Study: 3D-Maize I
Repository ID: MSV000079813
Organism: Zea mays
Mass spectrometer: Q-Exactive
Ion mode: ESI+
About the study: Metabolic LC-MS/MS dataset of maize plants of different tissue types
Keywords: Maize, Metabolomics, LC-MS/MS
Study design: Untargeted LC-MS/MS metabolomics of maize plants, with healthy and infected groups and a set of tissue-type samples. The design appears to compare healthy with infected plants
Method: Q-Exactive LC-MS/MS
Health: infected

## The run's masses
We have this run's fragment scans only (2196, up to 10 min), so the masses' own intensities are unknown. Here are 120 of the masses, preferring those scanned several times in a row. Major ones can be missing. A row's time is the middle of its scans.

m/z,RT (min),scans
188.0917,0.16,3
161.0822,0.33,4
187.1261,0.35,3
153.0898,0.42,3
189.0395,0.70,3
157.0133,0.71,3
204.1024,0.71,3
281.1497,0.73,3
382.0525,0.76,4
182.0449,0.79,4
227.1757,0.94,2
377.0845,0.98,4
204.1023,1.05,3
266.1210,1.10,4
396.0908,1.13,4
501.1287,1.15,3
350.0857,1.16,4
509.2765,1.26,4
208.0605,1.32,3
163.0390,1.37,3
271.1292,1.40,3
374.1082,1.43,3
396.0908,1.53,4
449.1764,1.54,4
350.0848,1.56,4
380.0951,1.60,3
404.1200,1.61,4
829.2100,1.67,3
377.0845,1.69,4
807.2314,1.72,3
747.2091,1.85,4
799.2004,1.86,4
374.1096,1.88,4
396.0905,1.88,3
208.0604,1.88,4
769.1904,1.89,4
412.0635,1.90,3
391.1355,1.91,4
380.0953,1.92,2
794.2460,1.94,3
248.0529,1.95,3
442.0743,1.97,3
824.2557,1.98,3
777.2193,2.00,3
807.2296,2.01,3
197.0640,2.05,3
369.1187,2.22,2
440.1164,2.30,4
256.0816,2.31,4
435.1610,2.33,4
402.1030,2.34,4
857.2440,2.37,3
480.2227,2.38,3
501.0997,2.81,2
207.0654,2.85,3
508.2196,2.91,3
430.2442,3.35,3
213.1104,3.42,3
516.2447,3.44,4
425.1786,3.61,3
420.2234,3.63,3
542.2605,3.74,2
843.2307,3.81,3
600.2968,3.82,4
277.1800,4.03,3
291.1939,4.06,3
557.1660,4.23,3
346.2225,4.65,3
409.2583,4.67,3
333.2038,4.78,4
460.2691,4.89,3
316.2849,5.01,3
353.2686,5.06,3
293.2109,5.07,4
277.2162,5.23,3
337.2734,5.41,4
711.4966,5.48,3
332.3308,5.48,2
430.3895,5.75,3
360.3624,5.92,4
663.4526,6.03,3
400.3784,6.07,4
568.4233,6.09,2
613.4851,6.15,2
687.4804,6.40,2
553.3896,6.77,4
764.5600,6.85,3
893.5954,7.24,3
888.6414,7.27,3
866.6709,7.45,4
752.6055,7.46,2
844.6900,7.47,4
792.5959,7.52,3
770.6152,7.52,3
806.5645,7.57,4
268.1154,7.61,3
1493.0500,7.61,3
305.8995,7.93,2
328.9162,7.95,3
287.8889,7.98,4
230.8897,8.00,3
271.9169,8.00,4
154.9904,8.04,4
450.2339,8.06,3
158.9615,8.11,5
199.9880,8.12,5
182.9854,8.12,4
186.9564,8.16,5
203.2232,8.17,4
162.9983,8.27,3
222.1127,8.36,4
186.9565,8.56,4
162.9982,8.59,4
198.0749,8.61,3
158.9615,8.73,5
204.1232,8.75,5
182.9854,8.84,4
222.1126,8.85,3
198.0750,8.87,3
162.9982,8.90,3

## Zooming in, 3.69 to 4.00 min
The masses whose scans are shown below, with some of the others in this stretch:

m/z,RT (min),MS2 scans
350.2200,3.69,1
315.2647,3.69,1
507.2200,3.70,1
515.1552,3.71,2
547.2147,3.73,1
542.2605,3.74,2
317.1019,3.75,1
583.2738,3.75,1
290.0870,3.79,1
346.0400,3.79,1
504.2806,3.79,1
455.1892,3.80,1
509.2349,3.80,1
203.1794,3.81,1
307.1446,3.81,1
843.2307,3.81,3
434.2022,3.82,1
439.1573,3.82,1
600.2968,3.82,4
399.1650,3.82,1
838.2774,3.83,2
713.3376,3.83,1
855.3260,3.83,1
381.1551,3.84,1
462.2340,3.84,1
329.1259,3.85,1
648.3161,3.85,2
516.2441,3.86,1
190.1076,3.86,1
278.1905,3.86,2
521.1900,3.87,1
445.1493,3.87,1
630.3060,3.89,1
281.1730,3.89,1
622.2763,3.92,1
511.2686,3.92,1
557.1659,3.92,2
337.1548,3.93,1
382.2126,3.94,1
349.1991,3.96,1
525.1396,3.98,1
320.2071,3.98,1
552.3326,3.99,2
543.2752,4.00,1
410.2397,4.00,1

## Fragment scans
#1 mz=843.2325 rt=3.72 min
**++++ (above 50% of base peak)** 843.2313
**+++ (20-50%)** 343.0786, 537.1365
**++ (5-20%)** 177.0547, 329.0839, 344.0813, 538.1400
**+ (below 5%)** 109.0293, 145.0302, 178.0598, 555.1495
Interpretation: [M+Na]+ of C38H44O20: Smiglaside C (Not validated), COc1cc(C=CC(=O)OCC2OC(CO)(OC3OC(COC(C)=O)C(OC(C)=O)C(O)C3OC(C)=O)C(OC(=O)C=Cc3ccc(O)c(OC)c3)C2O)ccc1O, or an isomer much like it. Estimated probability 0.95. Likely class: Carboxylic acids and derivatives.
Candidates for C38H44O20 [M+Na]+, with the chance of each: 42% Smiglaside C (Not validated), COc1cc(C=CC(=O)OCC2OC(CO)(OC3OC(COC(C)=O)C(OC(C)=O)C(O)C3OC(C)=O)C(OC(=O)C=Cc3ccc(O)c(OC)c3)C2O)ccc1O | 4% COc1cc(C=CC(=O)OCC2OC(COC(C)=O)(OC3OC(COC(C)=O)C(O)C(O)C3OC(C)=O)C(OC(=O)C=Cc3ccc(O)c(OC)c3)C2O)ccc1O | 54% none of these
Assigned peaks: 177.0547 C10H9O3+ | 329.0839 C12H18NaO9+ | 343.0786 C16H16NaO7+ | 537.1365 C26H26NaO11+ | 843.2313 C38H44NaO20+ precursor

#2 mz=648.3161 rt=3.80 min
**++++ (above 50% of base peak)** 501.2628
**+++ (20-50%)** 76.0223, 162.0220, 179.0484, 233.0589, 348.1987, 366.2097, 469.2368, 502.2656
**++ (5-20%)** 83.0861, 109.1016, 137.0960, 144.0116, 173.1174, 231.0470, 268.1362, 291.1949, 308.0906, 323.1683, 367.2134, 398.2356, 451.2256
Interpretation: By mass alone: 109.1016 C8H13+, 83.0861 C6H11+.

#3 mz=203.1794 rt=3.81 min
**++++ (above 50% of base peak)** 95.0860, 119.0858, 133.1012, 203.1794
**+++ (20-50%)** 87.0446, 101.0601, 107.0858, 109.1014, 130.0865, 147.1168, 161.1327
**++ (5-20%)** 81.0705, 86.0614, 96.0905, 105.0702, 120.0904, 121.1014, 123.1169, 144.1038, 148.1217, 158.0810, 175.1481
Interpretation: The ion is C15H23+. Estimated probability 0.99.
Assigned peaks: 81.0705 C6H9+ (C9H14 lost) | 95.0860 C7H11+ (C8H12 lost) | 105.0702 C8H9+ (C7H14 lost) | 107.0858 C8H11+ (C7H12 lost) | 109.1014 C8H13+ (C7H10 lost) | 119.0858 C9H11+ (C6H12 lost) | 121.1014 C9H13+ (C6H10 lost) | 123.1169 C9H15+ (C6H8 lost) | 133.1012 C10H13+ (C5H10 lost) | 147.1168 C11H15+ (C4H8 lost) | 161.1327 C12H17+ (C3H6 lost) | 175.1481 C13H19+ (C2H4 lost) | 203.1794 C15H23+ precursor

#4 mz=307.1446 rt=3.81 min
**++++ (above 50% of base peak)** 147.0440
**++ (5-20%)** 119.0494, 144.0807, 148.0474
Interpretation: [M+H]+ of C19H18N2O2; best candidate, uncertain: O=C(C=Cc1ccc(O)cc1)NCCc1c[nH]c2ccccc12. Estimated probability 0.57. Likely class: Indoles and derivatives.
Candidates for C19H18N2O2 [M+H]+, with the chance of each: 57% O=C(C=Cc1ccc(O)cc1)NCCc1c[nH]c2ccccc12 | 3% O=C(C=Cc1ccc(O)cc1)NCCc1cc2ccccc2[nH]1 | 40% none of these
Assigned peaks: 119.0494 C8H7O+ (C11H12N2O lost) | 144.0807 C10H10N+ (C9H9NO2 lost) | 147.0440 C9H7O2+ (C10H12N2 lost)

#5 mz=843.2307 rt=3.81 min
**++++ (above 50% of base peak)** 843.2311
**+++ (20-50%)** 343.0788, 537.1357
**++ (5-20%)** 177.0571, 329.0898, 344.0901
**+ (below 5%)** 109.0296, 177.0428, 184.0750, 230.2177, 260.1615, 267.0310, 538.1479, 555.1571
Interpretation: [M+Na]+ of C38H44O20: Smiglaside C (Not validated), COc1cc(C=CC(=O)OCC2OC(CO)(OC3OC(COC(C)=O)C(OC(C)=O)C(O)C3OC(C)=O)C(OC(=O)C=Cc3ccc(O)c(OC)c3)C2O)ccc1O, or an isomer much like it. Estimated probability 0.95. Likely class: Carboxylic acids and derivatives.
Candidates for C38H44O20 [M+Na]+, with the chance of each: 42% Smiglaside C (Not validated), COc1cc(C=CC(=O)OCC2OC(CO)(OC3OC(COC(C)=O)C(OC(C)=O)C(O)C3OC(C)=O)C(OC(=O)C=Cc3ccc(O)c(OC)c3)C2O)ccc1O | 4% COc1cc(C=CC(=O)OCC2OC(COC(C)=O)(OC3OC(COC(C)=O)C(O)C(O)C3OC(C)=O)C(OC(=O)C=Cc3ccc(O)c(OC)c3)C2O)ccc1O | 54% none of these
Assigned peaks: 109.0296 C6H5O2+ | 343.0788 C16H16NaO7+ | 344.0901 C18H16O7+• | 537.1357 C26H26NaO11+ | 555.1571 C21H31O17+ | 843.2311 C38H44NaO20+ precursor

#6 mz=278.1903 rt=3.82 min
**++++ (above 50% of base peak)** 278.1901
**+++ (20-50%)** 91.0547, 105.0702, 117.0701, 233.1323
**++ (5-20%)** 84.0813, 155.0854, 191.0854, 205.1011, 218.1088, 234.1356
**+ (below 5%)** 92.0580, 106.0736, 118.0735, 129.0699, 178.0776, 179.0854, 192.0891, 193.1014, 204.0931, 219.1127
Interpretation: The ion is C20H24N+. Estimated probability 1.00. Likely class: Dibenzocycloheptenes.
Assigned peaks: 84.0813 C5H10N+ (C15H14 lost) | 91.0547 C7H7+ (C13H17N lost) | 105.0702 C8H9+ (C12H15N lost) | 117.0701 C9H9+ (C11H15N lost) | 129.0699 C10H9+ (C10H15N lost) | 155.0854 C12H11+ (C8H13N lost) | 179.0854 C14H11+ (C6H13N lost) | 191.0854 C15H11+ (C5H13N lost) | 205.1011 C16H13+ (C4H11N lost) | 218.1088 C17H14+• | 233.1323 C18H17+ (C2H7N lost) | 278.1901 C20H24N+ precursor

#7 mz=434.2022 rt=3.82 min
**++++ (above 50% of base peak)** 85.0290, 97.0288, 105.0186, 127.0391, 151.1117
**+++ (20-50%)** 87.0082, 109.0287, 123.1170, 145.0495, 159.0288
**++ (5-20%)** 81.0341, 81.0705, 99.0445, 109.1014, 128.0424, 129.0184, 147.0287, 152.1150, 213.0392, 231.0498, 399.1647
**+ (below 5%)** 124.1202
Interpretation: Likely formula C19H28O10 ([M+NH4]+, ion C19H32NO10+). Estimated probability 0.99.
Assigned peaks: 81.0341 C5H5O+ | 81.0705 C6H9+ | 85.0290 C4H5O2+ | 87.0082 C3H3O3+ | 97.0288 C5H5O2+ | 99.0445 C5H7O2+ | 105.0186 C3H5O4+ | 109.0287 C6H5O2+ | 109.1014 C8H13+ | 123.1170 C9H15+ | 127.0391 C6H7O3+ | 129.0184 C5H5O4+ | 145.0495 C6H9O4+ | 147.0287 C5H7O5+ | 151.1117 C10H15O+ | 159.0288 C6H7O5+ | 213.0392 C9H9O6+ | 231.0498 C9H11O7+ | 399.1647 C19H27O9+ (H2O + NH3 lost)

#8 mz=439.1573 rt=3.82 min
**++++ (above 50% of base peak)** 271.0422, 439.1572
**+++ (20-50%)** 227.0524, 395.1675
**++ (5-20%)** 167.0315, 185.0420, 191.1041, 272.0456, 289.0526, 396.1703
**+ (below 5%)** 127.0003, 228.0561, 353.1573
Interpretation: Appears at about the same time as scan 7, and together they fit one molecule, C19H28O10, as [M+NH4]+ there and [M+Na]+ here. The ion is then C19H28NaO10+.
Candidates for C19H28O10 [M+Na]+, with the chance of each: 10% CC(C)=CCCC(C)=CC(=O)OC1OC(COC(=O)CC(=O)O)C(O)C(O)C1O (in silico) | 90% none of these
Assigned peaks: 127.0003 C3H4NaO4+ | 167.0315 C6H8NaO4+ | 185.0420 C6H10NaO5+ | 191.1041 C10H16NaO2+ | 227.0524 C8H12NaO6+ | 271.0422 C9H12NaO8+ (C10H16O2 lost) | 289.0526 C9H14NaO9+ (C10H14O lost) | 353.1573 C16H26NaO7+ (C3H2O3 lost) | 395.1675 C18H28NaO8+ (CO2 lost) | 439.1572 C19H28NaO10+ precursor

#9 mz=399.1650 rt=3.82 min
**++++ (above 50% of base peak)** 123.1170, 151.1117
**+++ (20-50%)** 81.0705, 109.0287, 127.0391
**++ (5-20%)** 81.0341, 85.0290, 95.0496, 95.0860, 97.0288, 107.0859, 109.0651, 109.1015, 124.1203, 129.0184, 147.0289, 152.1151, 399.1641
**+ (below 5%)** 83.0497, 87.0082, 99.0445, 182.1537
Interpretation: Elutes with scan 7, and the two masses fit one molecule, C19H28O10, as [M+NH4]+ there and [M+H-H2O]+ here. The ion is then C19H27O9+.
Assigned peaks: 81.0341 C5H5O+ | 81.0705 C6H9+ | 83.0497 C5H7O+ | 85.0290 C4H5O2+ | 95.0496 C6H7O+ | 95.0860 C7H11+ | 97.0288 C5H5O2+ | 107.0859 C8H11+ | 109.0287 C6H5O2+ | 109.0651 C7H9O+ | 109.1015 C8H13+ | 123.1170 C9H15+ | 127.0391 C6H7O3+ | 129.0184 C5H5O4+ | 147.0289 C5H7O5+ | 151.1117 C10H15O+ | 399.1641 C19H27O9+ precursor

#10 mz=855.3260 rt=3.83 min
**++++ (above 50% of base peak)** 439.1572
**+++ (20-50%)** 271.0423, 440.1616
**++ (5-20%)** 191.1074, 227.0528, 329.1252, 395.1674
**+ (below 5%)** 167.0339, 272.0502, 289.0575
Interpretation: Comes out with scan 7, and together they fit one molecule, C19H28O10, as [M+NH4]+ there and [2M+Na]+ here. The ion is then C38H56NaO20+.
Assigned peaks: 167.0339 C8H7O4+ | 191.1074 C12H15O2+ | 227.0528 C8H12NaO6+ | 271.0423 C9H12NaO8+ | 329.1252 C15H21O8+ | 395.1674 C18H28NaO8+ | 439.1572 C19H28NaO10+

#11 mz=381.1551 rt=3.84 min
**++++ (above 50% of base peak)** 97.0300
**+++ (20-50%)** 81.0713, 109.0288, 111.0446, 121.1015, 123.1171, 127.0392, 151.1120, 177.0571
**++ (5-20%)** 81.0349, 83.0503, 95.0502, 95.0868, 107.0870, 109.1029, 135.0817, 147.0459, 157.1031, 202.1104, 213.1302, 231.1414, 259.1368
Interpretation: Tentative composition C19H25O8+.

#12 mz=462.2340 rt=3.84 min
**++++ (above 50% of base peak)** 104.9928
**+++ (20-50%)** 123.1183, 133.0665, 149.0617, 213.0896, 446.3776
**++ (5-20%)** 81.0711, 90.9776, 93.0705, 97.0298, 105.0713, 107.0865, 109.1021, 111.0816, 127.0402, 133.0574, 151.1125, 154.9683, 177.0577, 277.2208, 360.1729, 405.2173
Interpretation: By mass alone: 151.1125 C10H15O+, 109.1021 C8H13+, 107.0865 C8H11+, 93.0705 C7H9+.

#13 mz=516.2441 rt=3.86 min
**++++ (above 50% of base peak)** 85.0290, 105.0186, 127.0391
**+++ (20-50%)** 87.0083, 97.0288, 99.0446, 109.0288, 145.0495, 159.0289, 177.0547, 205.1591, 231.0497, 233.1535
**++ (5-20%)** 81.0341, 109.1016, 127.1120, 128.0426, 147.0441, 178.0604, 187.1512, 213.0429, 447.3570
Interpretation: Likely formula C24H34O11 ([M+NH4]+, ion C24H38NO11+). Estimated probability 0.77.
Assigned peaks: 81.0341 C5H5O+ | 85.0290 C4H5O2+ | 87.0083 C3H3O3+ | 97.0288 C5H5O2+ | 99.0446 C5H7O2+ | 105.0186 C3H5O4+ | 109.0288 C6H5O2+ | 109.1016 C8H13+ | 127.0391 C6H7O3+ | 127.1120 C8H15O+ | 145.0495 C6H9O4+ | 147.0441 C9H7O2+ | 159.0289 C6H7O5+ | 177.0547 C10H9O3+ | 205.1591 C14H21O+ | 231.0497 C9H11O7+ | 233.1535 C15H21O2+

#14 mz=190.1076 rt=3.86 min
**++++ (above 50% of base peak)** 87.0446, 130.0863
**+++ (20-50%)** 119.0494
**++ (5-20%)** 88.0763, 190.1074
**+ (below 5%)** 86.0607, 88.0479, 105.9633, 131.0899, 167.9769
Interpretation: The ion is C8H16NO4+. Estimated probability 1.00. Likely class: Carboxylic acids and derivatives.
Assigned peaks: 87.0446 C4H7O2+ (C4H9NO2 lost) | 88.0763 C4H10NO+ (C4H6O3 lost) | 119.0494 C8H7O+ | 130.0863 C6H12NO2+ (C2H4O2 lost) | 190.1074 C8H16NO4+ precursor

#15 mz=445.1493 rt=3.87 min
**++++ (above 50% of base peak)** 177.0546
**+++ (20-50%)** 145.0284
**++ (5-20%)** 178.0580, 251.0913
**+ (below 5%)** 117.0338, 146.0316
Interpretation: [M+H]+ of C23H24O9; best candidate, uncertain: Diferuloyl glycerol, COc1cc(C=CC(=O)OCC(O)COC(=O)C=Cc2ccc(O)c(OC)c2)ccc1O. Estimated probability 0.61. Likely class: Cinnamic acids and derivatives.
Candidates for C23H24O9 [M+H]+, with the chance of each: 61% Diferuloyl glycerol, COc1cc(C=CC(=O)OCC(O)COC(=O)C=Cc2ccc(O)c(OC)c2)ccc1O | 26% 1,2-diferuloyl-glycerol, COc1cc(C=CC(=O)OCC(CO)OC(=O)C=Cc2ccc(O)c(OC)c2)ccc1O | 13% none of these
Assigned peaks: 117.0338 C8H5O+ | 145.0284 C9H5O2+ | 177.0546 C10H9O3+ | 251.0913 C13H15O5+ (C10H10O4 lost)

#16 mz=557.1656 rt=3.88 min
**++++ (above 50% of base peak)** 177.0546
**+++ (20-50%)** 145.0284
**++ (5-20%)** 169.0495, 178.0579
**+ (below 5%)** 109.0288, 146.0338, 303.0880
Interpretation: The ion is C28H29O12+. Estimated probability 0.91. Likely class: Cinnamic acids and derivatives.
Assigned peaks: 145.0284 C9H5O2+ | 169.0495 C8H9O4+ | 177.0546 C10H9O3+

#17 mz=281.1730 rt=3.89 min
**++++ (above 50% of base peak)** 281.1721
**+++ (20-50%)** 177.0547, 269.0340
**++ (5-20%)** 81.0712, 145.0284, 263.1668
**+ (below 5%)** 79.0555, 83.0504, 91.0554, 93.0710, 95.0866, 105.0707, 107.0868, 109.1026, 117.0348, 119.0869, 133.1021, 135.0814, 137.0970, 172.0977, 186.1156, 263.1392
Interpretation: Tentative composition C14H26NaO4+. The call may need more than this one scan.

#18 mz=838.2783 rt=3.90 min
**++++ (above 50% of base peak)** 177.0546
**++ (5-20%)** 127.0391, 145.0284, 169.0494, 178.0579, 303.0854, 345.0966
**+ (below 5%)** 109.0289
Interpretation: Comes out with scan 1, and together they fit one molecule, C38H44O20, as [M+Na]+ there and [M+NH4]+ here. [M+NH4]+ of C38H44O20: Smiglaside C (Not validated), COc1cc(C=CC(=O)OCC2OC(CO)(OC3OC(COC(C)=O)C(OC(C)=O)C(O)C3OC(C)=O)C(OC(=O)C=Cc3ccc(O)c(OC)c3)C2O)ccc1O, or an isomer much like it. Estimated probability 0.96. Likely class: Carboxylic acids and derivatives.
Candidates for C38H44O20 [M+NH4]+, with the chance of each: 34% Smiglaside C (Not validated), COc1cc(C=CC(=O)OCC2OC(CO)(OC3OC(COC(C)=O)C(OC(C)=O)C(O)C3OC(C)=O)C(OC(=O)C=Cc3ccc(O)c(OC)c3)C2O)ccc1O | 3% COc1cc(C=CC(=O)OCC2OC(COC(C)=O)(OC3OC(COC(C)=O)C(O)C(O)C3O)C(OC(=O)C=Cc3ccc(O)c(OC)c3)C2OC(C)=O)ccc1O | 63% none of these
Assigned peaks: 109.0289 C6H5O2+ | 127.0391 C6H7O3+ | 145.0284 C9H5O2+ | 169.0494 C8H9O4+ | 177.0546 C10H9O3+ | 345.0966 C18H17O7+

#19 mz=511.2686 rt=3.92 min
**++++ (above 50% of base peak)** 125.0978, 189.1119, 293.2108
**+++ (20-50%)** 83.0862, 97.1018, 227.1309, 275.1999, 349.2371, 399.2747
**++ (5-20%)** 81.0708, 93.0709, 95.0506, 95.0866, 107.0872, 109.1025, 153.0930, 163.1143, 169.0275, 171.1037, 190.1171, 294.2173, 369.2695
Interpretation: By mass alone: 97.1018 C7H13+, 83.0862 C6H11+.

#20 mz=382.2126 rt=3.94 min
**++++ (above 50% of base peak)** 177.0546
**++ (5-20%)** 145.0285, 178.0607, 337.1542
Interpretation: Likely formula C22H24N2O3 ([M+NH4]+, ion C22H28N3O3+). Estimated probability 0.72.
Candidates for C22H24N2O3 [M+NH4]+, with the chance of each: 7% COc1cc(C=CC(=O)NCCCCc2c[nH]c3ccccc23)ccc1O (in silico) | 5% CCOc1ccc(C=CC(=O)NCCc2c[nH]c3ccccc23)cc1OC | 88% none of these
Assigned peaks: 145.0285 C9H5O2+ | 177.0546 C10H9O3+ | 337.1542 C20H21N2O3+ (C2H7N lost)

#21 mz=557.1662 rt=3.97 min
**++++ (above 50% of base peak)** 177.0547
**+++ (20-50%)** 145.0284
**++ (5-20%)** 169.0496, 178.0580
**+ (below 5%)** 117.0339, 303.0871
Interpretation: The ion is C28H29O12+. Estimated probability 0.91. Likely class: Cinnamic acids and derivatives.
Assigned peaks: 145.0284 C9H5O2+ | 169.0496 C8H9O4+ | 177.0547 C10H9O3+

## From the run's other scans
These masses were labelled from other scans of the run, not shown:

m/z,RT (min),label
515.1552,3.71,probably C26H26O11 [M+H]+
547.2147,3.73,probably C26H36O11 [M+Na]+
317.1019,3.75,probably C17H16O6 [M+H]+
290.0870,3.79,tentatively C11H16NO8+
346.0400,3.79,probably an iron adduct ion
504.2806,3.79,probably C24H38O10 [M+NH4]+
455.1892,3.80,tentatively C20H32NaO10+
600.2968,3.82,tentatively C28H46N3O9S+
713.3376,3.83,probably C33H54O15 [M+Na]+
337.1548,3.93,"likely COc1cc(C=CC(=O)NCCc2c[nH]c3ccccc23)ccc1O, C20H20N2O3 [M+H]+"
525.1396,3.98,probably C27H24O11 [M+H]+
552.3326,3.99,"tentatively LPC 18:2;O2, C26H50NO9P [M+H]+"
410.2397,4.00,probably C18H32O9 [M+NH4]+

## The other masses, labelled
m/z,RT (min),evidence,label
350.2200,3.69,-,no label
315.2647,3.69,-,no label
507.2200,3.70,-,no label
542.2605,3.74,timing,probably [M+NH4]+ of the molecule that gives 547.2147 (C26H36O11)
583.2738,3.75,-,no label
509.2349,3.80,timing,probably [M+Na]+ of the molecule that gives 504.2806 (C24H38O10)
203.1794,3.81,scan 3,C15H23+
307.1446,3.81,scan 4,"tentatively O=C(C=Cc1ccc(O)cc1)NCCc1c[nH]c2ccccc12, C19H18N2O2 [M+H]+"
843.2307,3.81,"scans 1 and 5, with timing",probably [M+Na]+ of the molecule that gives 838.2774 (Smiglaside C (Not validated) or an isomer)
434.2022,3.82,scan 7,probably C19H28O10 [M+NH4]+
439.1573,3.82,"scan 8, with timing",probably [M+Na]+ of the molecule that gives 434.2022 (C19H28O10)
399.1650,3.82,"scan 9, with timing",probably [M+H-H2O]+ of the molecule that gives 434.2022 (C19H28O10)
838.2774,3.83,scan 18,"Smiglaside C (Not validated) or an isomer, C38H44O20 [M+NH4]+"
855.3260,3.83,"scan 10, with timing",probably [2M+Na]+ of the molecule that gives 434.2022 (C19H28O10)
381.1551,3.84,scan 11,tentatively C19H25O8+
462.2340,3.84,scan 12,no label
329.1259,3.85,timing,probably [M+Na]+ of the molecule that gives 307.1446 (tentatively O=C(C=Cc1ccc(O)cc1)NCCc1c[nH]c2ccccc12)
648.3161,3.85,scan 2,no label
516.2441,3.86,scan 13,probably C24H34O11 [M+NH4]+
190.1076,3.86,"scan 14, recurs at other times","C8H16NO4+ (perhaps background, or a peak's tail)"
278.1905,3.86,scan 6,C20H24N+
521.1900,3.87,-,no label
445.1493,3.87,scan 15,"tentatively Diferuloyl glycerol, C23H24O9 [M+H]+"
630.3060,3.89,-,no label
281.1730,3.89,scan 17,tentatively C14H26NaO4+
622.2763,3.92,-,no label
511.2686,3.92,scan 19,no label
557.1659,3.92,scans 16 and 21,C28H29O12+
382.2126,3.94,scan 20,probably C22H24N2O3 [M+NH4]+
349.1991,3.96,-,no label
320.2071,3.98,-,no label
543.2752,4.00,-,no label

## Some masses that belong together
- At 3.73 min, 2 masses probably come from one molecule, C26H36O11: 547.2147 [M+Na]+ and 542.2605 [M+NH4]+.
- At 3.79 min, 2 masses probably come from one molecule, C24H38O10: 504.2806 [M+NH4]+ and 509.2349 [M+Na]+.
- At 3.81 min, 2 masses probably come from one molecule, tentatively O=C(C=Cc1ccc(O)cc1)NCCc1c[nH]c2ccccc12 (C19H18N2O2): 307.1446 [M+H]+ and 329.1259 [M+Na]+.
- At 3.82 min, 4 masses probably come from one molecule, C19H28O10: 434.2022 [M+NH4]+, 439.1573 [M+Na]+, 399.1650 [M+H-H2O]+ and 855.3260 [2M+Na]+.
- At 3.83 min, 2 masses probably come from one molecule, Smiglaside C (Not validated) or an isomer (C38H44O20): 838.2774 [M+NH4]+ and 843.2307 [M+Na]+.